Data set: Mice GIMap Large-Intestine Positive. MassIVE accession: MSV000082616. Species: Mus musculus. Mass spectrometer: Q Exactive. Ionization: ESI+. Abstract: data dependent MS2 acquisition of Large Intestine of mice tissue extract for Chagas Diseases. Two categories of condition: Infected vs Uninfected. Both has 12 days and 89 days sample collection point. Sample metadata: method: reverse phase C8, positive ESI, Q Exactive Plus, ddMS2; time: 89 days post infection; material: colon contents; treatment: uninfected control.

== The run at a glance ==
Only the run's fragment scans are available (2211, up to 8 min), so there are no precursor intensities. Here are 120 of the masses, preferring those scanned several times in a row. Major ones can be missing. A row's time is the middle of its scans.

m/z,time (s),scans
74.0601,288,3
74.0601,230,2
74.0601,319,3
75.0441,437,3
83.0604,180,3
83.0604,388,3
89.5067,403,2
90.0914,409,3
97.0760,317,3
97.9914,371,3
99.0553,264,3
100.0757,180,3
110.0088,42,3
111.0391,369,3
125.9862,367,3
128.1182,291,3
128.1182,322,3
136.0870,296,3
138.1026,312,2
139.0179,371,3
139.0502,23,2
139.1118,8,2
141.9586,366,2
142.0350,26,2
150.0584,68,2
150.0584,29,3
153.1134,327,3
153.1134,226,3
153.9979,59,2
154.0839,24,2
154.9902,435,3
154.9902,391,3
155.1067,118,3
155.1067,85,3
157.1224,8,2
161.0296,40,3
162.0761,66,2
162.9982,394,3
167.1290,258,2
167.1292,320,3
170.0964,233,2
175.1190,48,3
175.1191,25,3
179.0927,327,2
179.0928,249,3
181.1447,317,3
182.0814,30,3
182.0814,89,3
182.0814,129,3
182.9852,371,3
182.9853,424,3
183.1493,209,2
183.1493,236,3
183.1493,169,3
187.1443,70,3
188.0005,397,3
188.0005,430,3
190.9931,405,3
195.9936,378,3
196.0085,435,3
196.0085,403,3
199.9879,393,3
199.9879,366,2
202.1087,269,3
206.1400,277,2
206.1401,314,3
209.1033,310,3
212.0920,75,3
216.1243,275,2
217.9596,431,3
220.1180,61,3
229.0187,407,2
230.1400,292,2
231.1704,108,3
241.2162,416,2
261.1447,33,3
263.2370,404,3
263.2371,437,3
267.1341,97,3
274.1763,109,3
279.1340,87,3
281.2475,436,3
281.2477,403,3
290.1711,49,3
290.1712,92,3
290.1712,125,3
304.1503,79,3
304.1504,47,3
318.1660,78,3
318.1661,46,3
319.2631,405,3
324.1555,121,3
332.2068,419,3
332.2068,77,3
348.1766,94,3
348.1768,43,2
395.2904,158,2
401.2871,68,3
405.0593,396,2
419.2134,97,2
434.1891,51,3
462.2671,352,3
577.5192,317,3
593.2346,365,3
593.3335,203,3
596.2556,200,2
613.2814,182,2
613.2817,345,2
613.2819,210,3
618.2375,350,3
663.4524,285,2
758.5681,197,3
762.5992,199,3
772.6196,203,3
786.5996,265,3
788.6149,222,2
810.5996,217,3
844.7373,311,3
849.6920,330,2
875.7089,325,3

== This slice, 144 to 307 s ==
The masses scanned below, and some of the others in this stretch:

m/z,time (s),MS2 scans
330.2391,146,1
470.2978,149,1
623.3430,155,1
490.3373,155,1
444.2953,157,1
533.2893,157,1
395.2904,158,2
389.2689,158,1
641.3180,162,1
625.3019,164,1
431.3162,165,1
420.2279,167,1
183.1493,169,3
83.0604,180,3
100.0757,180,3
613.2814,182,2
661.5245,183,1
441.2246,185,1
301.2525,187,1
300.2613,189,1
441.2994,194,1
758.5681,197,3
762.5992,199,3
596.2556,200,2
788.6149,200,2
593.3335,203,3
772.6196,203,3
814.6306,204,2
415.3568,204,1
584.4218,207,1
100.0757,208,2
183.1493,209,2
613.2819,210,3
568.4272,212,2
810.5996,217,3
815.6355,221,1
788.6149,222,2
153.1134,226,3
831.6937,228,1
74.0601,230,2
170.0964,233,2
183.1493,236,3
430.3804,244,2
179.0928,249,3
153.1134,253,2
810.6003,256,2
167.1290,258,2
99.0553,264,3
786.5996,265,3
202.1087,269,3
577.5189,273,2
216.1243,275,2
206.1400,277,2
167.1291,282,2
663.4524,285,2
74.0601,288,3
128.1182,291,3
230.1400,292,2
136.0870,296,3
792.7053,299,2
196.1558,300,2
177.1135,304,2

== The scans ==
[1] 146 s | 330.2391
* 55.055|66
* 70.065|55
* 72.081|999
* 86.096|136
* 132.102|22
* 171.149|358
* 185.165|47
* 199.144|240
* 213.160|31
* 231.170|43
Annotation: Ion C16H32N3O4+, likely [M+H]+ of C16H31N3O4; structure open. Confidence 0.99.
Structure candidates for C16H31N3O4 [M+H]+, most likely first:
  Val-Val-Leu, CC(C)CC(NC(=O)C(NC(=O)C(N)C(C)C)C(C)C)C(=O)O: 0.29
  Val-Val-Ile, CCC(C)C(NC(=O)C(NC(=O)C(N)C(C)C)C(C)C)C(=O)O: 0.18
  none of these: 0.53
Fragment ions:
  231.170 = C11H23N2O3+ loss of C5H9NO
  199.144 = C10H19N2O2+ loss of C6H13NO2
  185.165 = C10H21N2O+ loss of C6H11NO3
  171.149 = C9H19N2O+ loss of C7H13NO3
  86.096 = C5H12N+
  72.081 = C4H10N+
  70.065 = C4H8N+
  55.055 = C4H7+

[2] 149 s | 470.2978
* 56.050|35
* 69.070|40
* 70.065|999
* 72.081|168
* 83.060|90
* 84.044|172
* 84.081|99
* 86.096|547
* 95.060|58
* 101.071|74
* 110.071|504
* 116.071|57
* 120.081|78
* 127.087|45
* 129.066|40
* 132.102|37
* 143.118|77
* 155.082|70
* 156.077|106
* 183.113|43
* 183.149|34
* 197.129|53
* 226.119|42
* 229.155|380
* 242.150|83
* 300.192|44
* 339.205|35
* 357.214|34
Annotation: By mass alone: 156.077 C6H10N3O2+, 155.082 C7H11N2O2+, 143.118 C7H15N2O+, 120.081 C8H10N+, 116.071 C5H10NO2+, 110.071 C5H8N3+, 101.071 C4H9N2O+, 95.060 C5H7N2+, 86.096 C5H12N+, 84.081 C5H10N+, 84.044 C4H6NO+, 83.060 C4H7N2+, 72.081 C4H10N+, 70.065 C4H8N+. Possible markers: 110.071 (histidine immonium), 86.096 (leucine or isoleucine immonium), 84.044 (glutamate or glutamine fragment). Tentative formulas, best first: C22H40N5O6+ 0.13.

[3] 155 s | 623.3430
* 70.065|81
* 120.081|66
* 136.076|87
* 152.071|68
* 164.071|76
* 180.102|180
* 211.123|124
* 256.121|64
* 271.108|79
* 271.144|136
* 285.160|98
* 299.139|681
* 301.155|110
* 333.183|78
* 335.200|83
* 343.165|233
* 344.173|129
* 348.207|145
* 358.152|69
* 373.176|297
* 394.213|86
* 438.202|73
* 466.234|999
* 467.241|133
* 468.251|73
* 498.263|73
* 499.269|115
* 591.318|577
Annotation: Ion C34H47N4O7+, likely [M+H]+ of C34H46N4O7; structure open. Confidence 0.75. Likely class: Tetrapyrroles and derivatives.
Fragment ions:
  591.318 = C33H43N4O6+ loss of CH4O
  499.269 = C29H39O7+ loss of C5H8N4
  498.263 = C32H36NO4+
  467.241 = C26H33N3O5+•
  466.234 = C26H32N3O5+ loss of C8H15NO2
  438.202 = C24H28N3O5+ loss of C10H19NO2
  394.213 = C23H28N3O3+
  373.176 = C20H25N2O5+
  348.207 = C22H26N3O+
  344.173 = C19H24N2O4+•
  343.165 = C19H23N2O4+
  301.155 = C17H21N2O3+
  299.139 = C17H19N2O3+
  285.160 = C17H21N2O2+
  271.144 = C16H19N2O2+
  271.108 = C15H15N2O3+
  211.123 = C14H15N2+
  180.102 = C10H14NO2+
  164.071 = C9H10NO2+
  152.071 = C8H10NO2+
  136.076 = C8H10NO+
  120.081 = C8H10N+
  70.065 = C4H8N+

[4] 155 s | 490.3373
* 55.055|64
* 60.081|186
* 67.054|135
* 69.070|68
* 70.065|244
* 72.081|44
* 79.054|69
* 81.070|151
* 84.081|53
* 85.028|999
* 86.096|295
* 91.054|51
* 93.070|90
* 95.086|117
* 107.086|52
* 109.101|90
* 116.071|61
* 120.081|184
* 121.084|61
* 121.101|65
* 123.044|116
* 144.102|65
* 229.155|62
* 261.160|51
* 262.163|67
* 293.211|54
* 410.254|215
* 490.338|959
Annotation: Tentatively the lipid CAR 18:1;O4 (C25H47NO8, [M+H]+). Confidence 0.86.
Fragment ions:
  490.338 = C25H48NO8+ (precursor)
  410.254 = C22H36NO6+
  144.102 = C7H14NO2+
  123.044 = C7H7O2+
  121.101 = C9H13+
  120.081 = C8H10N+
  116.071 = C5H10NO2+
  109.101 = C8H13+
  107.086 = C8H11+
  95.086 = C7H11+
  93.070 = C7H9+
  91.054 = C7H7+
  86.096 = C5H12N+
  85.028 = C4H5O2+
  84.081 = C5H10N+
  81.070 = C6H9+
  79.054 = C6H7+
  72.081 = C4H10N+
  70.065 = C4H8N+
  69.070 = C5H9+
  67.054 = C5H7+
  60.081 = C3H10N+
  55.055 = C4H7+

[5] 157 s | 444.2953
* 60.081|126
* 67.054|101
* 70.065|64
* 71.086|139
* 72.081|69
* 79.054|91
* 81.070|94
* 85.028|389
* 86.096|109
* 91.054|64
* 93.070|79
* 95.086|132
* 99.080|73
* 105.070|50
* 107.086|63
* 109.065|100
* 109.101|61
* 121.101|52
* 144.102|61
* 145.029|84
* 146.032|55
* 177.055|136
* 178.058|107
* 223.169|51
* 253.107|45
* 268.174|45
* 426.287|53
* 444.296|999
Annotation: Ion C23H42NO7+, likely [M+H]+ of C23H41NO7; structure open. Confidence 0.79. Likely class: Fatty Acyls.
Fragment ions:
  444.296 = C23H42NO7+ (precursor)
  223.169 = C14H23O2+
  177.055 = C10H9O3+
  145.029 = C9H5O2+
  144.102 = C7H14NO2+
  121.101 = C9H13+
  109.101 = C8H13+
  109.065 = C7H9O+
  107.086 = C8H11+
  105.070 = C8H9+
  99.080 = C6H11O+
  95.086 = C7H11+
  93.070 = C7H9+
  91.054 = C7H7+
  86.096 = C5H12N+
  85.028 = C4H5O2+
  81.070 = C6H9+
  79.054 = C6H7+
  72.081 = C4H10N+
  71.086 = C5H11+
  70.065 = C4H8N+
  67.054 = C5H7+
  60.081 = C3H10N+

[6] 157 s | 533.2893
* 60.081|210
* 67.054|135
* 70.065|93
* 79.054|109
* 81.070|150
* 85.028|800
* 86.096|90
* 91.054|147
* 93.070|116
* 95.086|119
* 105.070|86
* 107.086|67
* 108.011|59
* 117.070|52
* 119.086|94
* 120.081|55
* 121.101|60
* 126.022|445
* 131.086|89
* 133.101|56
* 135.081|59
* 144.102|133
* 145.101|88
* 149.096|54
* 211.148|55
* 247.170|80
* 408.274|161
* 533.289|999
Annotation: Ion formula probably C25H45N2O8S+. Confidence 0.68.
Structure candidates for C25H44N2O8S [M+H]+, most likely first:
  C[N+](C)(C)CC(CC(=O)[O-])OC(=O)CCCCC=CCC=CCCCCCC(=O)NCCS(=O)(=O)O (in silico): 0.15
  none of these: 0.85
Fragment ions:
  533.289 = C25H45N2O8S+ (precursor)
  408.274 = C23H38NO5+ loss of C2H7NO3S
  247.170 = C16H23O2+
  211.148 = C16H19+
  149.096 = C10H13O+
  145.101 = C11H13+
  144.102 = C7H14NO2+
  135.081 = C9H11O+
  133.101 = C10H13+
  131.086 = C10H11+
  126.022 = C2H8NO3S+
  121.101 = C9H13+
  120.081 = C8H10N+
  119.086 = C9H11+
  117.070 = C9H9+
  108.011 = C2H6NO2S+
  107.086 = C8H11+
  105.070 = C8H9+
  95.086 = C7H11+
  93.070 = C7H9+
  91.054 = C7H7+
  86.096 = C5H12N+
  85.028 = C4H5O2+
  81.070 = C6H9+
  79.054 = C6H7+
  70.065 = C4H8N+
  67.054 = C5H7+
  60.081 = C3H10N+

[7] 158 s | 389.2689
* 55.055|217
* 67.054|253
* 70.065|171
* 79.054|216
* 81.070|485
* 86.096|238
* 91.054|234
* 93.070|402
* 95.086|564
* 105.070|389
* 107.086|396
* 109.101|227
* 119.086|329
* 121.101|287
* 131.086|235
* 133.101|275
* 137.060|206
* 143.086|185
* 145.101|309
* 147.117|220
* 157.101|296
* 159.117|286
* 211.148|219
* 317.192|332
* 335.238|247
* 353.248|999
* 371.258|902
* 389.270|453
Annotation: Mass differences fit H2O to 371.258, 2 H2O to 353.248, 3 H2O to 335.238. By mass alone: 159.117 C12H15+, 157.101 C12H13+, 147.117 C11H15+, 145.101 C11H13+, 143.086 C11H11+, 137.060 C8H9O2+, 133.101 C10H13+, 131.086 C10H11+, 121.101 C9H13+, 119.086 C9H11+, 109.101 C8H13+, 107.086 C8H11+, 105.070 C8H9+, 95.086 C7H11+, 93.070 C7H9+, 91.054 C7H7+, 86.096 C5H12N+, 81.070 C6H9+, 79.054 C6H7+, 70.065 C4H8N+, 67.054 C5H7+, 55.055 C4H7+. Possible markers: 91.054 (benzyl or tropylium), 86.096 (leucine or isoleucine immonium), 70.065 (proline immonium).

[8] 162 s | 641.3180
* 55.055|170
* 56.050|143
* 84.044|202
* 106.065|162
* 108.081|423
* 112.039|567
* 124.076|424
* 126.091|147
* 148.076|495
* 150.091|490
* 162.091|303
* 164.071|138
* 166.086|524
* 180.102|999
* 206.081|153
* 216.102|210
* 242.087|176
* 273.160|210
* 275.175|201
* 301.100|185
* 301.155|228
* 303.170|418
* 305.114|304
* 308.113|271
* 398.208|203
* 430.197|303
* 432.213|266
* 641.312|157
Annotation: Ion formula probably C33H45N4O9+. Another ion of the same compound would help confirm this. Confidence 0.78.
Fragment ions:
  641.312 = C33H45N4O9+ (precursor)
  432.213 = C22H30N3O6+
  430.197 = C22H28N3O6+
  398.208 = C22H28N3O4+
  308.113 = C15H18NO6+
  305.114 = C15H17N2O5+
  303.170 = C17H23N2O3+
  301.155 = C17H21N2O3+
  275.175 = C16H23N2O2+
  273.160 = C16H21N2O2+
  242.087 = C7H16NO8+
  216.102 = C13H14NO2+
  206.081 = C11H12NO3+
  180.102 = C10H14NO2+
  166.086 = C9H12NO2+
  164.071 = C9H10NO2+
  162.091 = C10H12NO+
  150.091 = C9H12NO+
  148.076 = C9H10NO+
  126.091 = C7H12NO+
  124.076 = C7H10NO+
  112.039 = C5H6NO2+
  108.081 = C7H10N+
  106.065 = C7H8N+
  84.044 = C4H6NO+
  56.050 = C3H6N+
  55.055 = C4H7+

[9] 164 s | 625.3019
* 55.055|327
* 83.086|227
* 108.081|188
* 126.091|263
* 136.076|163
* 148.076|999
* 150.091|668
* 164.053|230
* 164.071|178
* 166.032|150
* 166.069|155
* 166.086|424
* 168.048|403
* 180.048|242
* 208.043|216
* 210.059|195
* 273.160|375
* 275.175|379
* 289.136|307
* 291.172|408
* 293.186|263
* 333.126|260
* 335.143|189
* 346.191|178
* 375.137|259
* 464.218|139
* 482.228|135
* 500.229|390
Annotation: By mass alone: 166.086 C9H12NO2+, 150.091 C9H12NO+, 136.076 C8H10NO+, 126.091 C7H12NO+, 108.081 C7H10N+, 83.086 C6H11+, 55.055 C4H7+. Possible markers: 136.076 (tyrosine immonium).

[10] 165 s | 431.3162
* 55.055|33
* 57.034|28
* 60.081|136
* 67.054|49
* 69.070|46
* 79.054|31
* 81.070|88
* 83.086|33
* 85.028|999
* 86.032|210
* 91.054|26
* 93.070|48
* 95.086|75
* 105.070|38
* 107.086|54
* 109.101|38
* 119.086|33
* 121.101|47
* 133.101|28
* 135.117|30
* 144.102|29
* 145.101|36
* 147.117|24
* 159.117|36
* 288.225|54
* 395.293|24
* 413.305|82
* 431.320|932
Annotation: By mass alone: 107.086 C8H11+, 95.086 C7H11+, 85.028 C4H5O2+, 81.070 C6H9+, 60.081 C3H10N+. Possible markers: 85.028 (the acylcarnitine marker).

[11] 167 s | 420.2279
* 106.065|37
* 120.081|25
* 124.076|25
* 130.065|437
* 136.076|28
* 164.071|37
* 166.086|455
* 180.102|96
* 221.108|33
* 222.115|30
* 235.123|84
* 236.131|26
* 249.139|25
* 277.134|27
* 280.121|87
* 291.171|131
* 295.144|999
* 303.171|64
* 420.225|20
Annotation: Ion formula probably C25H30N3O3+. Confidence 0.61.
Fragment ions:
  420.225 = C25H30N3O3+ (precursor)
  303.171 = C17H23N2O3+ loss of C8H7N
  295.144 = C18H19N2O2+ loss of C7H11NO
  291.171 = C16H23N2O3+ loss of C9H7N
  235.123 = C16H15N2+ loss of C9H15NO3
  180.102 = C10H14NO2+
  166.086 = C9H12NO2+
  130.065 = C9H8N+

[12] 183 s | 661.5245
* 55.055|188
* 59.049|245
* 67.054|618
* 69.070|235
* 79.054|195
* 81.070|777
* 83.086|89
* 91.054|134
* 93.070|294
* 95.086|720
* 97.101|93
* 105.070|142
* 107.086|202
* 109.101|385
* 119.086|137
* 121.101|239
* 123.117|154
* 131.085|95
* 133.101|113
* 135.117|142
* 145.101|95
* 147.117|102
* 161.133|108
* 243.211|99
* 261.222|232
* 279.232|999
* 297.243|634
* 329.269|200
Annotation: Tentative formulas, best first: C37H73O9+ 0.86. Top candidate: [M+H]+ of C37H72O9. If C37H73O9+: assigned product ions: 329.269 C19H37O4+, 297.243 C18H33O3+, 279.232 C18H31O2+, 261.222 C18H29O+, 243.211 C18H27+, 161.133 C12H17+, 147.117 C11H15+, 145.101 C11H13+, 135.117 C10H15+, 133.101 C10H13+, 131.085 C10H11+, 123.117 C9H15+, 121.101 C9H13+, 119.086 C9H11+, 109.101 C8H13+, 107.086 C8H11+, 105.070 C8H9+, 97.101 C7H13+, 95.086 C7H11+, 93.070 C7H9+, 91.054 C7H7+, 83.086 C6H11+, 81.070 C6H9+, 79.054 C6H7+, 69.070 C5H9+, 67.054 C5H7+, 59.049 C3H7O+, 55.055 C4H7+.

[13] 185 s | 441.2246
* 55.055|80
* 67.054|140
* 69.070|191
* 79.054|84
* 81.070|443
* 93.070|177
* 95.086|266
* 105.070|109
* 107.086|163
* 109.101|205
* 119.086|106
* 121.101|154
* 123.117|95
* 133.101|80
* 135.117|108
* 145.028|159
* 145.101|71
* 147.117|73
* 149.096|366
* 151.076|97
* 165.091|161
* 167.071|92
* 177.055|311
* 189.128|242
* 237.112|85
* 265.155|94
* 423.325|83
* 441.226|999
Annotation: By mass alone: 167.071 C9H11O3+, 165.091 C10H13O2+, 151.076 C9H11O2+, 149.096 C10H13O+, 147.117 C11H15+, 145.101 C11H13+, 135.117 C10H15+, 133.101 C10H13+, 123.117 C9H15+, 121.101 C9H13+, 119.086 C9H11+, 109.101 C8H13+, 107.086 C8H11+, 105.070 C8H9+, 95.086 C7H11+, 93.070 C7H9+, 81.070 C6H9+, 79.054 C6H7+, 69.070 C5H9+, 67.054 C5H7+, 55.055 C4H7+.

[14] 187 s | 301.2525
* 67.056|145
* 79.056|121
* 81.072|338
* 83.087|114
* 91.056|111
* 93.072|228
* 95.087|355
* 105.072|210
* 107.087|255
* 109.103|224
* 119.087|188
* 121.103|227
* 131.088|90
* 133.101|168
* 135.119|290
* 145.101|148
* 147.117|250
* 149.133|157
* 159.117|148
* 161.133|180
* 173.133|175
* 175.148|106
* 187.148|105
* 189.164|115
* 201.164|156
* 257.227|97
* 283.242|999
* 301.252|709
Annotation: The ion is C21H33O+. This scan alone may not settle the call.

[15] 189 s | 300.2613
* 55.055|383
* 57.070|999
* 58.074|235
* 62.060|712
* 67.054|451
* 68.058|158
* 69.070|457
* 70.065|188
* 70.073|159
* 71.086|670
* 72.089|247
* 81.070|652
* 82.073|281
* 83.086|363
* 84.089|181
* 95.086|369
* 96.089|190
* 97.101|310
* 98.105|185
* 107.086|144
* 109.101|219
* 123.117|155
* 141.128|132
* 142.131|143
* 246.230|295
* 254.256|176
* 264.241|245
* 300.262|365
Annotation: Mass differences fit 2 H2O to 264.241, CH2O2 to 254.256, 3 H2O to 246.230. By mass alone: 97.101 C7H13+, 95.086 C7H11+, 83.086 C6H11+, 81.070 C6H9+, 71.086 C5H11+, 70.065 C4H8N+, 69.070 C5H9+, 67.054 C5H7+, 62.060 C2H8NO+, 57.070 C4H9+, 55.055 C4H7+. Possible markers: 70.065 (proline immonium).

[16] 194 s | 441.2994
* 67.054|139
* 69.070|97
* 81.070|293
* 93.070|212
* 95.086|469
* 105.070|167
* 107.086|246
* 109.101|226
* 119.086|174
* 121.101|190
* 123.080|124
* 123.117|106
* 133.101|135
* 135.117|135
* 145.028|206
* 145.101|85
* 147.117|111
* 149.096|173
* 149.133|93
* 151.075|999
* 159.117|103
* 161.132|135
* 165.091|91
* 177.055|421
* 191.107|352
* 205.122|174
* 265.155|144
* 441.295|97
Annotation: Ion formula probably C28H41O4+. Confidence 0.69.
Structure candidates for C28H40O4 [M+H]+, most likely first:
  13'-carboxy-gamma-tocotrienol, CC(=CCCC(C)=CCCC1(C)CCc2cc(O)c(C)c(C)c2O1)CCC=C(C)C(=O)O: 0.33
  CC(=CCCC1(C)CCc2cc(O)cc(C)c2O1)CCC=C(C)CC(C)C=C(C)C(=O)O: 0.05
  CC(=CCCC(C)=CCCC1(C)CCc2c(C)c(O)cc(C)c2O1)CCC=C(C)C(=O)O: 0.03
  none of these: 0.59
Fragment ions:
  441.295 = C28H41O4+ (precursor)
  205.122 = C13H17O2+
  191.107 = C12H15O2+
  177.055 = C10H9O3+
  165.091 = C10H13O2+
  161.132 = C12H17+
  159.117 = C12H15+
  151.075 = C9H11O2+
  149.133 = C11H17+
  149.096 = C10H13O+
  147.117 = C11H15+
  145.101 = C11H13+
  145.028 = C9H5O2+
  135.117 = C10H15+
  133.101 = C10H13+
  123.117 = C9H15+
  123.080 = C8H11O+
  121.101 = C9H13+
  119.086 = C9H11+
  109.101 = C8H13+
  107.086 = C8H11+
  105.070 = C8H9+
  95.086 = C7H11+
  93.070 = C7H9+
  81.070 = C6H9+
  69.070 = C5H9+
  67.054 = C5H7+

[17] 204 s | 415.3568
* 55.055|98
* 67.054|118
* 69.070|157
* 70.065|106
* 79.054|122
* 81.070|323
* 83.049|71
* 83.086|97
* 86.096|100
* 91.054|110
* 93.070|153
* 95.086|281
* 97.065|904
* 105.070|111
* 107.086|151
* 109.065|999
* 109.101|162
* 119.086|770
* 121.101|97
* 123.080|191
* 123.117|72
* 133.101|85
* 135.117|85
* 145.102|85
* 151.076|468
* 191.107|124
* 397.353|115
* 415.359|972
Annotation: By mass alone: 151.076 C9H11O2+, 145.102 C11H13+, 135.117 C10H15+, 133.101 C10H13+, 123.117 C9H15+, 123.080 C8H11O+, 121.101 C9H13+, 119.086 C9H11+, 109.101 C8H13+, 109.065 C7H9O+, 107.086 C8H11+, 105.070 C8H9+, 97.065 C6H9O+, 95.086 C7H11+, 93.070 C7H9+, 91.054 C7H7+, 86.096 C5H12N+, 83.086 C6H11+, 83.049 C5H7O+, 81.070 C6H9+, 79.054 C6H7+, 70.065 C4H8N+, 69.070 C5H9+, 67.054 C5H7+, 55.055 C4H7+.

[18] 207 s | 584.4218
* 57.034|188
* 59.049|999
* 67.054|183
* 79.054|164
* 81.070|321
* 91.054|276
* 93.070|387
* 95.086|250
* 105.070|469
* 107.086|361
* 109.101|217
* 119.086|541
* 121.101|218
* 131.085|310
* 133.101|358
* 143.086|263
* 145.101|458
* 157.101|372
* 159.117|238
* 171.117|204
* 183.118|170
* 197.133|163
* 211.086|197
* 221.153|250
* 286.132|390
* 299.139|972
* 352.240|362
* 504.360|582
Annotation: By mass alone: 171.117 C13H15+, 159.117 C12H15+, 157.101 C12H13+, 145.101 C11H13+, 143.086 C11H11+, 133.101 C10H13+, 131.085 C10H11+, 121.101 C9H13+, 119.086 C9H11+, 109.101 C8H13+, 107.086 C8H11+, 105.070 C8H9+, 95.086 C7H11+, 93.070 C7H9+, 91.054 C7H7+, 81.070 C6H9+, 79.054 C6H7+, 67.054 C5H7+, 59.049 C3H7O+, 57.034 C3H5O+. Possible markers: 91.054 (benzyl or tropylium).

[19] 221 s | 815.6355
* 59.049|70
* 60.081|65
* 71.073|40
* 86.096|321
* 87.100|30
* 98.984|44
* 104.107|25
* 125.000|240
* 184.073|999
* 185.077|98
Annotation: Tentatively the lipid PC 38:2 (C46H88NO8P, [M+H]+). What was isolated is the M+1 isotope of that ion. Confidence 0.59.

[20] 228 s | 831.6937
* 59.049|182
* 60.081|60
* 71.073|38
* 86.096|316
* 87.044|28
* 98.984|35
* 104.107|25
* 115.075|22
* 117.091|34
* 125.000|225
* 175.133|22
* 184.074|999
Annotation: Ion formula probably C47H96N2O7P+. Another ion of the same compound would help confirm this. Confidence 0.81.
Fragment ions:
  184.074 = C5H15NO4P+
  125.000 = C2H6O4P+
  86.096 = C5H12N+
  60.081 = C3H10N+
  59.049 = C3H7O+

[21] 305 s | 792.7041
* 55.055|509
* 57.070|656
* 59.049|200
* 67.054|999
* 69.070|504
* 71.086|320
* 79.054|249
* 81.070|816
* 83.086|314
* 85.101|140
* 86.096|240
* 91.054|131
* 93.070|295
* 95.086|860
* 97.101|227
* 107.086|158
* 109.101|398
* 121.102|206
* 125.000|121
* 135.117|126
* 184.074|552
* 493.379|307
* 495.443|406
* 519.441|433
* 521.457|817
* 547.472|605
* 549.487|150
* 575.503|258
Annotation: The ion is best explained as C49H94NO6+.
Fragment ions:
  575.503 = C37H67O4+
  549.487 = C35H65O4+
  547.472 = C35H63O4+
  521.457 = C33H61O4+
  519.441 = C33H59O4+
  135.117 = C10H15+
  121.102 = C9H13+
  109.101 = C8H13+
  107.086 = C8H11+
  97.101 = C7H13+
  95.086 = C7H11+
  93.070 = C7H9+
  91.054 = C7H7+
  86.096 = C5H12N+
  85.101 = C6H13+
  83.086 = C6H11+
  81.070 = C6H9+
  79.054 = C6H7+
  71.086 = C5H11+
  69.070 = C5H9+
  67.054 = C5H7+
  59.049 = C3H7O+
  57.070 = C4H9+
  55.055 = C4H7+

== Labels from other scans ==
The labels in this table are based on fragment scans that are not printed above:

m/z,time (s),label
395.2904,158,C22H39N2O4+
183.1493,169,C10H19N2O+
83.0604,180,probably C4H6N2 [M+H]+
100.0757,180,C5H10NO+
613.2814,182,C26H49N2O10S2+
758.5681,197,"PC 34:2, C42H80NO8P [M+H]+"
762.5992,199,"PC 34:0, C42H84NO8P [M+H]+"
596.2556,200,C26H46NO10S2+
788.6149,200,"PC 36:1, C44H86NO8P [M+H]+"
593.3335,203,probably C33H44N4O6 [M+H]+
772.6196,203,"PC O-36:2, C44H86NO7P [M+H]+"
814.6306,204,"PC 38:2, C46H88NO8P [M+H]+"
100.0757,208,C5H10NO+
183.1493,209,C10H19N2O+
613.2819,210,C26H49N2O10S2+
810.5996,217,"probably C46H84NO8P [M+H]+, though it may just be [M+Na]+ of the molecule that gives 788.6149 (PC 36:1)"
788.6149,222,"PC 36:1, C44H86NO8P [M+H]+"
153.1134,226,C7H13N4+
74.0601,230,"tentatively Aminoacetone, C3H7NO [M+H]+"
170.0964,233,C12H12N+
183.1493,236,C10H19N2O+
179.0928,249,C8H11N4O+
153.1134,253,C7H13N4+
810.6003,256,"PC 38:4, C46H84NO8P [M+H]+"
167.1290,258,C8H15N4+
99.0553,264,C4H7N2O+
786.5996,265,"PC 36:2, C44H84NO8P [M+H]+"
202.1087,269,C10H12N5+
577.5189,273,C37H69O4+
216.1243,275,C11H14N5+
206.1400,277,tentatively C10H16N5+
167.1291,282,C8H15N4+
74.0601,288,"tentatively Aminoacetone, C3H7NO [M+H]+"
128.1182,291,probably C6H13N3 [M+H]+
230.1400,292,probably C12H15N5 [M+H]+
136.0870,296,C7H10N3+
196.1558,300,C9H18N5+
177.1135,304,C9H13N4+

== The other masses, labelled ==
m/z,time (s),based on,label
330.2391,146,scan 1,probably C16H31N3O4 [M+H]+
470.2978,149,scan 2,unlabelled
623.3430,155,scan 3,probably C34H46N4O7 [M+H]+
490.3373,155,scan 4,"tentatively CAR 18:1;O4, C25H47NO8 [M+H]+"
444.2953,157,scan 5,probably C23H41NO7 [M+H]+
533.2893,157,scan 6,tentatively C25H45N2O8S+
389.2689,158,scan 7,unlabelled
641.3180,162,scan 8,tentatively C33H45N4O9+
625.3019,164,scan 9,unlabelled
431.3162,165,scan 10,unlabelled
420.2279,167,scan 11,tentatively C25H30N3O3+
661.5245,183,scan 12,unlabelled
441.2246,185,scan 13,unlabelled
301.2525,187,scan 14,probably C21H33O+
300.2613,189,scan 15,unlabelled
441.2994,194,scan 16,tentatively C28H41O4+
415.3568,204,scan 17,unlabelled
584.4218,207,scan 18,unlabelled
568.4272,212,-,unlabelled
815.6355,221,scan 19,perhaps an isotope peak of C46H89NO8P+
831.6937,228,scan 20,tentatively C47H96N2O7P+
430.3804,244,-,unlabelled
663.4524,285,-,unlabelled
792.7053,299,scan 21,C49H94NO6+